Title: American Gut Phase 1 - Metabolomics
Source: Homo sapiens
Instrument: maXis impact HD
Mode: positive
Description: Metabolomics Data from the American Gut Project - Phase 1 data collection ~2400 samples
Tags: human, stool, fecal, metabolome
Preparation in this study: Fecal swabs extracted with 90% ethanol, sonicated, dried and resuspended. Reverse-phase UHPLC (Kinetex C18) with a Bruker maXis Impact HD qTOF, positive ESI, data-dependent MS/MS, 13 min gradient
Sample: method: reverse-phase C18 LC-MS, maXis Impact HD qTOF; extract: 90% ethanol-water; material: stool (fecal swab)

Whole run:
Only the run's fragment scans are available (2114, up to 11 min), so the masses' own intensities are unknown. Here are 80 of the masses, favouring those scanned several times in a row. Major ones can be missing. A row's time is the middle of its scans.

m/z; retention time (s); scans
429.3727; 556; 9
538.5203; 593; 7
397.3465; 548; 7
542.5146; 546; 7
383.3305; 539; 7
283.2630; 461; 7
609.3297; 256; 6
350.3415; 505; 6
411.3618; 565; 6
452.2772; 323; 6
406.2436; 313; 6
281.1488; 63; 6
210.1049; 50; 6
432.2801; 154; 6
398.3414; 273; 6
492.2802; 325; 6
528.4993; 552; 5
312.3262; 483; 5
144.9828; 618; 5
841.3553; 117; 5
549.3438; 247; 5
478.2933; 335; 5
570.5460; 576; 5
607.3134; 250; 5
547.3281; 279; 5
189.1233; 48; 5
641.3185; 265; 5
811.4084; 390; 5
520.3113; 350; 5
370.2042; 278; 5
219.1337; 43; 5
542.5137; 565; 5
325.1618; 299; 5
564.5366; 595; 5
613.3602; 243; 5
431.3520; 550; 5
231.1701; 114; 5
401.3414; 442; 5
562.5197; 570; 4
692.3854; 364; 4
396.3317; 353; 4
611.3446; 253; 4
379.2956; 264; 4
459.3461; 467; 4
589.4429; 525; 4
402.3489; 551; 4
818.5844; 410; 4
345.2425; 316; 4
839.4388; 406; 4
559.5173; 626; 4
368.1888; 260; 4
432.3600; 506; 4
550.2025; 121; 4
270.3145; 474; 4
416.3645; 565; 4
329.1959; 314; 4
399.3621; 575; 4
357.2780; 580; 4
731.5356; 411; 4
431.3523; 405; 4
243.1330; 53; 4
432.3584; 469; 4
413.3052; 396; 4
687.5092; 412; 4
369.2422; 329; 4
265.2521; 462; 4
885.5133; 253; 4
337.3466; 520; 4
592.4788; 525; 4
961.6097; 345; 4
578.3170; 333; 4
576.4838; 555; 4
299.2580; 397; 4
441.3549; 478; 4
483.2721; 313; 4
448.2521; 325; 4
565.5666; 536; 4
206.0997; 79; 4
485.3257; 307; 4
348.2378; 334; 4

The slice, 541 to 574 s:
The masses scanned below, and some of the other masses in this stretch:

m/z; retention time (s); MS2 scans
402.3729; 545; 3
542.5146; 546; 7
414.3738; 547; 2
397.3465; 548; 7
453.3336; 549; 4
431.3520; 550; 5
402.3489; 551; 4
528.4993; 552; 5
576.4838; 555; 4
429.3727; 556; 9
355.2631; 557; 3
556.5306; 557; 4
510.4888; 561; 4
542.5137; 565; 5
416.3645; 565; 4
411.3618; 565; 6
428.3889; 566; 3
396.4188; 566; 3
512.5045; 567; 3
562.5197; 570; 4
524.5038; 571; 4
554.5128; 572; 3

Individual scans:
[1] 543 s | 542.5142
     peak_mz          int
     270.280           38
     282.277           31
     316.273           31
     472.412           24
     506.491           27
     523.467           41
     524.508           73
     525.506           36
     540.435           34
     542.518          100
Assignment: Neutral losses: 2 H2O to 506.491. Formula: undetermined. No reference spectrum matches.

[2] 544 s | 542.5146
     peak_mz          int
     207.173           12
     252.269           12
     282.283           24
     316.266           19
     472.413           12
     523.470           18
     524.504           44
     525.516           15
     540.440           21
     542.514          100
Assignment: Ion formula probably C33H68NO4+.

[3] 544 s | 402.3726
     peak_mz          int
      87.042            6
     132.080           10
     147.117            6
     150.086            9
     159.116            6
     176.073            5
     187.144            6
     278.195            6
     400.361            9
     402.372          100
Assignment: Ion formula probably C27H48NO+.

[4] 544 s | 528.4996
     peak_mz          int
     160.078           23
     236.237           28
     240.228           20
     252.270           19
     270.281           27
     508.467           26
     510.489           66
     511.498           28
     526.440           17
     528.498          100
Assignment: Ion formula probably C32H66NO4+.

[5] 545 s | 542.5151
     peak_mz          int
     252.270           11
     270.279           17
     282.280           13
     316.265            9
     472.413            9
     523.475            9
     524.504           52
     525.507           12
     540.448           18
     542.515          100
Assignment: Likely formula C33H67NO4 ([M+H]+, ion C33H68NO4+). Confidence 0.88. Likely class: Sphingolipids.
Fragment ions: 270.279: C17H36NO+ | 282.280: C18H36NO+ | 524.504: C33H66NO3+ (H2O lost) | 542.515: precursor

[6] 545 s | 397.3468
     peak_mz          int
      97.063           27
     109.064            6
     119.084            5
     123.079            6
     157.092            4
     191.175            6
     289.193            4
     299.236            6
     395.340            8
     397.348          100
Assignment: Ion formula probably C28H45O+.

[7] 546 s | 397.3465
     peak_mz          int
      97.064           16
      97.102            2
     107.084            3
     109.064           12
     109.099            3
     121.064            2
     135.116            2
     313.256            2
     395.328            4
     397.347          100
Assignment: Ion formula probably C28H45O+. Confidence 0.86. Likely class: Steroids and steroid derivatives.
Fragment ions: 97.064: C6H9O+ | 109.064: C7H9O+ | 121.064: C8H9O+ | 135.116: C10H15+ | 397.347: precursor
Candidates for C28H44O [M+H]+, with the chance of each: 0.14 CC(C)C(C)C=CC(C)C1CCC2C3CCC4=CC(=O)CCC4(C)C3CCC12C | 0.12 C=C(C)C(C)CCC(C)C1CCC2C3CCC4=CC(=O)CCC4(C)C3CCC12C | 0.11 C=CC(C)CCCC(C)C1CCC2C3CCC4=CC(=O)CCC4(C)C3CCC12C | 0.10 CC(C)=C(C)CCC(C)C1CCC2C3CCC4=CC(=O)CCC4(C)C3CCC12C | 0.05 CCC(C=CCC1CCC2C3CCC4=CC(=O)CCC4(C)C3CCC12C)C(C)C | 0.48 not listed

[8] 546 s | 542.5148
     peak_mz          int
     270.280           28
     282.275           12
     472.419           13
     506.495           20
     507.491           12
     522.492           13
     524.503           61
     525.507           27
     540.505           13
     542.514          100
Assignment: Ion formula probably C33H68NO4+. Confidence 0.89.
Fragment ions: 506.495: C33H64NO2+ (2 H2O lost) | 524.503: C33H66NO3+ (H2O lost) | 542.514: precursor

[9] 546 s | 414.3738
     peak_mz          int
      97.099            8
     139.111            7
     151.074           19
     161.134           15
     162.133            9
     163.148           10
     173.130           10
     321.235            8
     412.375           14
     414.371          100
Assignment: Ion formula probably C28H48NO+. This scan alone may not settle the call.

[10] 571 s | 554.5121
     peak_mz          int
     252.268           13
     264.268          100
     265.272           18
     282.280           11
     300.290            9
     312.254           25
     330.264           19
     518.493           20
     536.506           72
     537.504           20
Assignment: Likely formula C34H67NO4 ([M+H]+, ion C34H68NO4+). Confidence 0.96. Likely class: Sphingolipids.
Fragment ions: 252.268: C17H34N+ | 264.268: C18H34N+ | 282.280: C18H36NO+ | 300.290: C18H38NO2+ | 312.254: C18H34NO3+ | 330.264: C18H36NO4+ | 518.493: C34H64NO2+ (2 H2O lost) | 536.506: C34H66NO3+ (H2O lost)

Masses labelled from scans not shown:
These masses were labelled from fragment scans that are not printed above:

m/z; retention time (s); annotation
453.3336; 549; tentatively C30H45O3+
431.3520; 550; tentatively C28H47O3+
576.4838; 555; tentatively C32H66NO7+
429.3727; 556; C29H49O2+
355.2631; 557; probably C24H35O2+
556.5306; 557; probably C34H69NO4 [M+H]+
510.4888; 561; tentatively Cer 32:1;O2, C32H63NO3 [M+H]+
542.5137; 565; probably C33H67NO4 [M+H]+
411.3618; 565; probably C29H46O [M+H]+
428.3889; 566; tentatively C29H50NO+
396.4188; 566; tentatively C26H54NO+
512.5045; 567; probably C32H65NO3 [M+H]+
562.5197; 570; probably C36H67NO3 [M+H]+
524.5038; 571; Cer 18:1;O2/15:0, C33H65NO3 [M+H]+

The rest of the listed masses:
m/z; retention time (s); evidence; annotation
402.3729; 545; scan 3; tentatively C27H48NO+
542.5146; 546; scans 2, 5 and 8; probably C33H67NO4 [M+H]+
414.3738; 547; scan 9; tentatively C28H48NO+
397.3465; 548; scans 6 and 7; tentatively C28H45O+
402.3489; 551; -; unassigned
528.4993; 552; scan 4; tentatively C32H66NO4+
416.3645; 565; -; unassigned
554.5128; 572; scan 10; probably C34H67NO4 [M+H]+